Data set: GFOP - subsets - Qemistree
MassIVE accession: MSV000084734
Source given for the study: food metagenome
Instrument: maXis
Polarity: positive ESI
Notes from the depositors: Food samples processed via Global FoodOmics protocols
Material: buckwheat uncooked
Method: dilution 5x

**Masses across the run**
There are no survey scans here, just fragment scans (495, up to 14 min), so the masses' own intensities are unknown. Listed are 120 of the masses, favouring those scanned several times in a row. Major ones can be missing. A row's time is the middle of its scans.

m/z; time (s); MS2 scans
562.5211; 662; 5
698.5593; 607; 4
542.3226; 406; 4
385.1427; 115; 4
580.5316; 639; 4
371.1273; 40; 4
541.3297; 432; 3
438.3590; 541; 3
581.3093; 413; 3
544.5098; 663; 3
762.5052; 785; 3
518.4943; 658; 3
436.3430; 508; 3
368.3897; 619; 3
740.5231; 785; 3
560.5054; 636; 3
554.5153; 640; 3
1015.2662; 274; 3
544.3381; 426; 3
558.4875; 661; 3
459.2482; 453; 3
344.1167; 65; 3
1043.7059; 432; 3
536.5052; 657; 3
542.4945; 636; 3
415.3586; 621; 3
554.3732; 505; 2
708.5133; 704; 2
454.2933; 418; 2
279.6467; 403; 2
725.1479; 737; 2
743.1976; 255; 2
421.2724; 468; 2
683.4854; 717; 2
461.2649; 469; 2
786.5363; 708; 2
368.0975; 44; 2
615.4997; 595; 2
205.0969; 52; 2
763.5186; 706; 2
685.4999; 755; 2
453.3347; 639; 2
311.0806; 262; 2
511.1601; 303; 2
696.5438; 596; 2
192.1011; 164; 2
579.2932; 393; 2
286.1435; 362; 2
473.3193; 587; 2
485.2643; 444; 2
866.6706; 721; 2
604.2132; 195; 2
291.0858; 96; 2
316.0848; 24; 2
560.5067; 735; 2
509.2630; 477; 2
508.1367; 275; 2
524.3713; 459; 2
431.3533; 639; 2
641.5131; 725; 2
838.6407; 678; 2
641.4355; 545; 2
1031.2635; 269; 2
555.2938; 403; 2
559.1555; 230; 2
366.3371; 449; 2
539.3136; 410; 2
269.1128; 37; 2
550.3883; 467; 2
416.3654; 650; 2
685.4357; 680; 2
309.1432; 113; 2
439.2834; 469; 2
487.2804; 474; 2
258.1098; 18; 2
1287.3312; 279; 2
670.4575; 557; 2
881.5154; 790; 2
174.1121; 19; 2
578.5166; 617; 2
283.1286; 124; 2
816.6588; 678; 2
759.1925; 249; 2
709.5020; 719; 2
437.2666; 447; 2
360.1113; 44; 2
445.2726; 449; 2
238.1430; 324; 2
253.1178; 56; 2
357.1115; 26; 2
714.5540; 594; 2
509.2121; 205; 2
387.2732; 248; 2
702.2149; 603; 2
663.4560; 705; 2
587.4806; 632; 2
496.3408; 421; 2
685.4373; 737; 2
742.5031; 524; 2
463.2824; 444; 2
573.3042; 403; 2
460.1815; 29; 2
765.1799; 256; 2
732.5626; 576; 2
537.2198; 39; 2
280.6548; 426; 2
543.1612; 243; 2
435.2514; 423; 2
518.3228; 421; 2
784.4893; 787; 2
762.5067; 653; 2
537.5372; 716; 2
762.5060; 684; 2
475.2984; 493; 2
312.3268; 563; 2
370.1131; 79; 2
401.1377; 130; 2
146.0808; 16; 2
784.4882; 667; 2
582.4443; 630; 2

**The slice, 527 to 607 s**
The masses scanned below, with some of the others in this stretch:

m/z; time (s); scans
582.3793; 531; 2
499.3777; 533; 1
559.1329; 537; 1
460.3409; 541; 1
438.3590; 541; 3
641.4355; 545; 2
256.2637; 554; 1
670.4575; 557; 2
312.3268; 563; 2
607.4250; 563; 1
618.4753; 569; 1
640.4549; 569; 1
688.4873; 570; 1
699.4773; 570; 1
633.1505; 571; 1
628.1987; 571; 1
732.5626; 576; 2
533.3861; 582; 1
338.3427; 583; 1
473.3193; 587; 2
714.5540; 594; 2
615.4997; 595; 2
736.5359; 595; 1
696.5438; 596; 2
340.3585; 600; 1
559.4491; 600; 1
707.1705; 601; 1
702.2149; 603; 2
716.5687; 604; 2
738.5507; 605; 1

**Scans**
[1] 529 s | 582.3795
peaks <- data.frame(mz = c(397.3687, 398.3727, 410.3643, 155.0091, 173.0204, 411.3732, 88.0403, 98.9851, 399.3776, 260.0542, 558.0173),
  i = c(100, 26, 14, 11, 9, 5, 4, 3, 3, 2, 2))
Tentatively the lipid LPS 22:0 (C28H56NO9P, [M+H]+). Estimated probability 0.69.

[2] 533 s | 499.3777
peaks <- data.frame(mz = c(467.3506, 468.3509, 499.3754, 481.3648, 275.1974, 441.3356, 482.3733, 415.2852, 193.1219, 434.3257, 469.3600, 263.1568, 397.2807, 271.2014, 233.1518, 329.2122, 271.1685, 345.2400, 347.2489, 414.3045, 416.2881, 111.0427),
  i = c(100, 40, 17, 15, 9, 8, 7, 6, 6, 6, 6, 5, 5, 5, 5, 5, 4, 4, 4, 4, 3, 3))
Precursor loses H2O to 481.3648, CH4O to 467.3506. Tentative composition C30H52NaO4+. This scan alone may not settle the call. Estimated probability 0.60.

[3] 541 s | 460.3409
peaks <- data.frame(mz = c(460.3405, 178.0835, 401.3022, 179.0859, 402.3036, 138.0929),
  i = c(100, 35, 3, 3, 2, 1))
Tentative composition C26H47NNaO4+. This ion alone may not settle the call. Estimated probability 0.69.

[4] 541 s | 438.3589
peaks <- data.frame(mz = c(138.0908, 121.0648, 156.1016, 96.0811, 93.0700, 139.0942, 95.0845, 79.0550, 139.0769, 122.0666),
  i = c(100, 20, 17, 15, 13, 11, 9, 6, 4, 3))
Tentative composition C26H48NO4+. Estimated probability 0.70.

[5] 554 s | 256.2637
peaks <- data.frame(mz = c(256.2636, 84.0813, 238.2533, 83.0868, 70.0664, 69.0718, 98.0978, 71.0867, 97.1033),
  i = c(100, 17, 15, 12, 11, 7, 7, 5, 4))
Precursor loses H2O to 238.2533. Ion formula C16H34NO+; adduct and structure open. This scan alone may not settle the call.

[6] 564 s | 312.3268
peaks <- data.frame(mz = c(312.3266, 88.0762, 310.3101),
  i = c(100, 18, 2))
Tentative composition C20H42NO+. Estimated probability 0.69.
Candidates for C20H41NO [M+H]+, with the chance of each: 4-hexadecylmorpholine, CCCCCCCCCCCCCCCCN1CCOCC1 (0.14) | not listed (0.86)

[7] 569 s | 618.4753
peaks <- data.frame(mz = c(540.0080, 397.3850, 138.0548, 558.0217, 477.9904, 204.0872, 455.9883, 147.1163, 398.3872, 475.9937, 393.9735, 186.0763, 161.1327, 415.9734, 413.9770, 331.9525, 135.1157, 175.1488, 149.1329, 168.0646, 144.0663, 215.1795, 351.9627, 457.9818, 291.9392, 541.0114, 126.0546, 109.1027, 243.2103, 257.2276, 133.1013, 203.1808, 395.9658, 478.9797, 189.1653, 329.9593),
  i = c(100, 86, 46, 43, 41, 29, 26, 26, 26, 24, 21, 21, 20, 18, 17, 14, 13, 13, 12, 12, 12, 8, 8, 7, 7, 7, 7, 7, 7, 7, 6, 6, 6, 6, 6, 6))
Tentative composition C37H64NO6+.

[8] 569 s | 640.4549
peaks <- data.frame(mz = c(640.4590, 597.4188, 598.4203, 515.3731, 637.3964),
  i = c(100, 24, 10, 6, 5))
Tentative composition C37H63NNaO6+. This ion alone may not settle the call.

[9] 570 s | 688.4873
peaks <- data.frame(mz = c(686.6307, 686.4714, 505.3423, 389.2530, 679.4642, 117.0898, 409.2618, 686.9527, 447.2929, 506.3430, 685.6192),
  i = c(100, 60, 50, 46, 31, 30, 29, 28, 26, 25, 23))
Tentative composition C37H71NO8P+. This scan alone may not settle the call.

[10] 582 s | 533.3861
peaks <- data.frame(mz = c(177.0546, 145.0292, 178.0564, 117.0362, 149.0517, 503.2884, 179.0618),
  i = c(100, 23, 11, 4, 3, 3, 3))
[M+H]+ of C32H52O6; probably COc1cc(C=CC(=O)OCCCCCCCCCCCCCCCCCCCCCC(=O)O)ccc1O or a near isomer. Estimated probability 0.70.

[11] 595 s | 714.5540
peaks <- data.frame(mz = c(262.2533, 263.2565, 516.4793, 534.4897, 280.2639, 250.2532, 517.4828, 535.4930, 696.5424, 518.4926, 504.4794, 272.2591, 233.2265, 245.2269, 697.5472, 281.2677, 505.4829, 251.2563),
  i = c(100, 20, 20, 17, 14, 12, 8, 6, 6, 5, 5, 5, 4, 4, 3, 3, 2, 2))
Precursor loses C6H12O6 to 534.4897. Tentatively the lipid HexCer 34:2;O3 (C40H75NO9, [M+H]+). Estimated probability 0.53.

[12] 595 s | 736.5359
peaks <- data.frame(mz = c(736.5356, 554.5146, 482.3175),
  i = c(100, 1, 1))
Appears at about the same time as scan 11, and together they fit one molecule, C40H75NO9, as [M+H]+ there and [M+Na]+ here. Tentatively the lipid HexCer 34:2;O3 (C40H75NO9, [M+Na]+). This ion alone may not settle the call. Estimated probability 0.92.

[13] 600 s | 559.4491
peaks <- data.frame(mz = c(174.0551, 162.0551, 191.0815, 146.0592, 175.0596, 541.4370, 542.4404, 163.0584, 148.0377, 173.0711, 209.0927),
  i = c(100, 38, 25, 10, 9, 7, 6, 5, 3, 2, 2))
Assigned ions: 541.4370 C34H57N2O3+, 191.0815 C10H11N2O2+, 174.0551 C10H8NO2+, 162.0551 C9H8NO2+, 146.0592 C9H8NO+. Ion C34H59N2O4+, likely [M+H]+ of C34H58N2O4; structure open. Estimated probability 0.77.
Candidates for C34H58N2O4 [M+H]+, with the chance of each: CCCCCCCCCCCCCCCCCCCCCCCC(=O)NCCC1(O)C(=O)Nc2ccc(O)cc21 (in silico) (0.17) | not listed (0.83)

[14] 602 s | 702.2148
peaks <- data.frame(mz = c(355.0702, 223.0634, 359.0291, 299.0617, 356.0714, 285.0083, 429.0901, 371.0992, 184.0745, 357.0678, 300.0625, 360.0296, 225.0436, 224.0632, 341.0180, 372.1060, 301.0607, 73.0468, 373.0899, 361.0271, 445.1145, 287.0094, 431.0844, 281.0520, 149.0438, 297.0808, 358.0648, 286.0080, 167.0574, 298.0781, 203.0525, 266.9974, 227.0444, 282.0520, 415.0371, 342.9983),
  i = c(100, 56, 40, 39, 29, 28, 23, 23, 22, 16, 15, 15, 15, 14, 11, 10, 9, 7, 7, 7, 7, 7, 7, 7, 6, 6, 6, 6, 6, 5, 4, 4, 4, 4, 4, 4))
Likely siloxane background ion. Estimated probability 0.95.

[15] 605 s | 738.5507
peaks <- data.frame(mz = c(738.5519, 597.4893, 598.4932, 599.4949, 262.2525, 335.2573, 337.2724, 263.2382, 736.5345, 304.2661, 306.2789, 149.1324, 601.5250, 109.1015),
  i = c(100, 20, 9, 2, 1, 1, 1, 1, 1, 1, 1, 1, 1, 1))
Tentatively the lipid HexCer 34:1;O3 (C40H77NO9, [M+Na]+). This ion alone may not settle the call. Estimated probability 0.55.

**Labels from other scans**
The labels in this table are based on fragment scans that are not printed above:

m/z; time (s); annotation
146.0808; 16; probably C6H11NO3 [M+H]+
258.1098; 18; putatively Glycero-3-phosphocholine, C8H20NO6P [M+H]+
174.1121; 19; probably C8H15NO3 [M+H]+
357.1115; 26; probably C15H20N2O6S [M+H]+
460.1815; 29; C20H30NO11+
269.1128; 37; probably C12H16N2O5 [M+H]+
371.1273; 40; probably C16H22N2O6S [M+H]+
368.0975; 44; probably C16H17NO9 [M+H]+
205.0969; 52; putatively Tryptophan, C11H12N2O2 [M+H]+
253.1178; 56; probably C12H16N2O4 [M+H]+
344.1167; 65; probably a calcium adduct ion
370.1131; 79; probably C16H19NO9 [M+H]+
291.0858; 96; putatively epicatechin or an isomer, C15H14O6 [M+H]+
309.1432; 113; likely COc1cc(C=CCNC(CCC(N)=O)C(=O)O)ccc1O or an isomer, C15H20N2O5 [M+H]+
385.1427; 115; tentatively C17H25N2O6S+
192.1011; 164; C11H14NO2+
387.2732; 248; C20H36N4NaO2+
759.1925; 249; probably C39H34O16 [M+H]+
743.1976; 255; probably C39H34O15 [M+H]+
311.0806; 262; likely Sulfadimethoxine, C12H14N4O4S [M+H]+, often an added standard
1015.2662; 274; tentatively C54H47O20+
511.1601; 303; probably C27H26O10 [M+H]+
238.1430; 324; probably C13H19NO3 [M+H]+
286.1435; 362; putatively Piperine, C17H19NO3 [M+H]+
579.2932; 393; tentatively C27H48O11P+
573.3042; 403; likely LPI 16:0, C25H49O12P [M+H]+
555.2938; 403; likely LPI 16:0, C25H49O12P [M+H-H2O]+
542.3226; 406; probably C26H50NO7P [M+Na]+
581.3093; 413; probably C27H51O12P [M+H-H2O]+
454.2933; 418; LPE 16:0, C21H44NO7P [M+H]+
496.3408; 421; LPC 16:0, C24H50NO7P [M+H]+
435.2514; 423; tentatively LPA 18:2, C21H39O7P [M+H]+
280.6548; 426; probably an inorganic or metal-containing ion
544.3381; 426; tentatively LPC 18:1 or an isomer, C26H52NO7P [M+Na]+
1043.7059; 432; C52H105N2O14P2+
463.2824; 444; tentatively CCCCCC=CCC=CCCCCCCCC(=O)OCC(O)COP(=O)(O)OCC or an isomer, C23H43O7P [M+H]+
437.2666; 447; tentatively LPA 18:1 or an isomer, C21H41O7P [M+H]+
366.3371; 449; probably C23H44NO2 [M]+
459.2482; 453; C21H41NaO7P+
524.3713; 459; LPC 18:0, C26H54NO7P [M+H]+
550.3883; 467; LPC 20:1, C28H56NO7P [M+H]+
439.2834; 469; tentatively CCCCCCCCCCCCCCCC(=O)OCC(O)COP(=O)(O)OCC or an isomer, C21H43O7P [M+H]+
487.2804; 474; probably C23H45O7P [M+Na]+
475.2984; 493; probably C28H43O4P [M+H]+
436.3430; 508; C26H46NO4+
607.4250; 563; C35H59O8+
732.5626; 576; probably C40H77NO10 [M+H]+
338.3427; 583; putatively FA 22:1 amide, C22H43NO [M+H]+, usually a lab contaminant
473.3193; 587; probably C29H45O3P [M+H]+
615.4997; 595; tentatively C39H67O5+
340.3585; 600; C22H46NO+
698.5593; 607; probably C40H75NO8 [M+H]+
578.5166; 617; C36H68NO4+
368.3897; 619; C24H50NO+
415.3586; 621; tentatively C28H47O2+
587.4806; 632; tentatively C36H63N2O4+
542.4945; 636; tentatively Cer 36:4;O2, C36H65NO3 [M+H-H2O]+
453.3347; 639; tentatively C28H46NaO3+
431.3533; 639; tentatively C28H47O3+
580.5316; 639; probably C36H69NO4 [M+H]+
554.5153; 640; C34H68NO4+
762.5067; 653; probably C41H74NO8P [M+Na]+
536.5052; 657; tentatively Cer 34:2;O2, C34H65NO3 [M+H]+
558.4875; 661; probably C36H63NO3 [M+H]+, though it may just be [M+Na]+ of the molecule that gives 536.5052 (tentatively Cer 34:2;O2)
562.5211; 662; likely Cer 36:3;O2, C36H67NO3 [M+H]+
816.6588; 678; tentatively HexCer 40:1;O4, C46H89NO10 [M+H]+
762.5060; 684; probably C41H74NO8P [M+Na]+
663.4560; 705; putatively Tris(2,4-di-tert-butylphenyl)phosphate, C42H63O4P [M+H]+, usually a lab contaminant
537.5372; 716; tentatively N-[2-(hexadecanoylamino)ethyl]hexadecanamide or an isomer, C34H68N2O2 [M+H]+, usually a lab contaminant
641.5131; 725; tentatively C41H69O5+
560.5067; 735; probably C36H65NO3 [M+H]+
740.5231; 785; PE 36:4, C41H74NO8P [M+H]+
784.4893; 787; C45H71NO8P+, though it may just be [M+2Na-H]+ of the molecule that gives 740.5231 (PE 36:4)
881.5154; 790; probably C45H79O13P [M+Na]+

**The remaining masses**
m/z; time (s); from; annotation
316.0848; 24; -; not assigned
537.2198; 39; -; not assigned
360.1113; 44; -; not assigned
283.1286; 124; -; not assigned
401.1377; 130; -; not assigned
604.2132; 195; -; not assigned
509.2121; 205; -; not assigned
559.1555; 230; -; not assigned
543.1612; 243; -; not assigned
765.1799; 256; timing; probably [M+Na]+ of the molecule that gives 743.1976 (C39H34O15)
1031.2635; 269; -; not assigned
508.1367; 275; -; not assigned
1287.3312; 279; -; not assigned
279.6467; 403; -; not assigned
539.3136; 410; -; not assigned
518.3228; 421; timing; probably [M+Na]+ of the molecule that gives 496.3408 (LPC 16:0)
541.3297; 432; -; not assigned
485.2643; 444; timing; probably [M+Na]+ of the molecule that gives 463.2824 (tentatively CCCCCC=CCC=CCCCCCCCC(=O)OCC(O)COP(=O)(O)OCC or an isomer)
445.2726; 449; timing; probably [M+H-H2O]+ of the molecule that gives 463.2824 (tentatively CCCCCC=CCC=CCCCCCCCC(=O)OCC(O)COP(=O)(O)OCC or an isomer)
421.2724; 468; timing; probably [M+H-H2O]+ of the molecule that gives 439.2834 (tentatively CCCCCCCCCCCCCCCC(=O)OCC(O)COP(=O)(O)OCC or an isomer)
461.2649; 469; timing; probably [M+Na]+ of the molecule that gives 439.2834 (tentatively CCCCCCCCCCCCCCCC(=O)OCC(O)COP(=O)(O)OCC or an isomer)
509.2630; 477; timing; probably [M+2Na-H]+ of the molecule that gives 487.2804 (C23H45O7P)
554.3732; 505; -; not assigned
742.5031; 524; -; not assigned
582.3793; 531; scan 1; tentatively LPS 22:0, C28H56NO9P [M+H]+
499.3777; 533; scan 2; tentatively C30H52NaO4+
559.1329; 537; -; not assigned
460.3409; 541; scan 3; tentatively C26H47NNaO4+
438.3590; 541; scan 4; tentatively C26H48NO4+
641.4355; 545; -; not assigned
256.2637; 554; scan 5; probably C16H34NO+
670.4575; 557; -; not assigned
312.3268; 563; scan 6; tentatively C20H42NO+
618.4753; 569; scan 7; tentatively C37H64NO6+
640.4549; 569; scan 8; tentatively C37H63NNaO6+
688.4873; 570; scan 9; tentatively C37H71NO8P+
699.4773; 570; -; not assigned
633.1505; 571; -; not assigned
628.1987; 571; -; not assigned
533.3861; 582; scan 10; likely COc1cc(C=CC(=O)OCCCCCCCCCCCCCCCCCCCCCC(=O)O)ccc1O or an isomer, C32H52O6 [M+H]+
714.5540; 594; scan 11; tentatively HexCer 34:2;O3, C40H75NO9 [M+H]+
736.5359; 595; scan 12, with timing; probably [M+Na]+ of the molecule that gives 714.5540 (tentatively HexCer 34:2;O3)
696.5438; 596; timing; probably [M+H-H2O]+ of the molecule that gives 714.5540 (tentatively HexCer 34:2;O3)
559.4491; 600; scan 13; probably C34H58N2O4 [M+H]+
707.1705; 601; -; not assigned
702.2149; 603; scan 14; probably a siloxane background ion
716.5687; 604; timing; probably [M+H]+ of the molecule that gives 738.5507 (tentatively HexCer 34:1;O3)
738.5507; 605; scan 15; tentatively HexCer 34:1;O3, C40H77NO9 [M+Na]+
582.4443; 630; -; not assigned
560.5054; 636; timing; probably [M+H]+ of the molecule that gives 542.4945 (tentatively Cer 36:4;O2)
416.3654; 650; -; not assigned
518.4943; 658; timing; probably [M+H-H2O]+ of the molecule that gives 536.5052 (tentatively Cer 34:2;O2)
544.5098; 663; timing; probably [M+H-H2O]+ of the molecule that gives 562.5211 (likely Cer 36:3;O2)
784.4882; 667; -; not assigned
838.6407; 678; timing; probably [M+Na]+ of the molecule that gives 816.6588 (tentatively HexCer 40:1;O4)
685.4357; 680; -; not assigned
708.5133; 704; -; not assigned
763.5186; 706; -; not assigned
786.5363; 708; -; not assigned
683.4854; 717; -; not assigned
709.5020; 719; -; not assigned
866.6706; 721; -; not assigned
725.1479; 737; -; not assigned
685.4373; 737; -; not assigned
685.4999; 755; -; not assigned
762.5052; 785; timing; probably [M+Na]+ of the molecule that gives 740.5231 (PE 36:4)

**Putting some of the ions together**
- At 255 s, 2 masses probably come from one molecule, C39H34O15: 743.1976 [M+H]+ and 765.1799 [M+Na]+.
- At 421 s, 2 masses probably come from one molecule, LPC 16:0 (C24H50NO7P): 496.3408 [M+H]+ and 518.3228 [M+Na]+.
- At 444 s, 3 masses probably come from one molecule, tentatively CCCCCC=CCC=CCCCCCCCC(=O)OCC(O)COP(=O)(O)OCC or an isomer (C23H43O7P): 463.2824 [M+H]+, 485.2643 [M+Na]+ and 445.2726 [M+H-H2O]+.
- At 469 s, 3 masses probably come from one molecule, tentatively CCCCCCCCCCCCCCCC(=O)OCC(O)COP(=O)(O)OCC or an isomer (C21H43O7P): 439.2834 [M+H]+, 461.2649 [M+Na]+ and 421.2724 [M+H-H2O]+.
- At 474 s, 2 masses probably come from one molecule, C23H45O7P: 487.2804 [M+Na]+ and 509.2630 [M+2Na-H]+.
- At 594 s, 3 masses probably come from one molecule, tentatively HexCer 34:2;O3 (C40H75NO9): 714.5540 [M+H]+, 736.5359 [M+Na]+ and 696.5438 [M+H-H2O]+.
- At 605 s, 2 masses probably come from one molecule, tentatively HexCer 34:1;O3 (C40H77NO9): 738.5507 [M+Na]+ and 716.5687 [M+H]+.
- At 636 s, 2 masses probably come from one molecule, tentatively Cer 36:4;O2 (C36H65NO3): 542.4945 [M+H-H2O]+ and 560.5054 [M+H]+.
- At 657 s, 2 masses probably come from one molecule, tentatively Cer 34:2;O2 (C34H65NO3): 536.5052 [M+H]+ and 518.4943 [M+H-H2O]+.
- At 662 s, 2 masses probably come from one molecule, likely Cer 36:3;O2 (C36H67NO3): 562.5211 [M+H]+ and 544.5098 [M+H-H2O]+.
- At 678 s, 2 masses probably come from one molecule, tentatively HexCer 40:1;O4 (C46H89NO10): 816.6588 [M+H]+ and 838.6407 [M+Na]+.
- At 785 s, 2 masses probably come from one molecule, PE 36:4 (C41H74NO8P): 740.5231 [M+H]+ and 762.5052 [M+Na]+.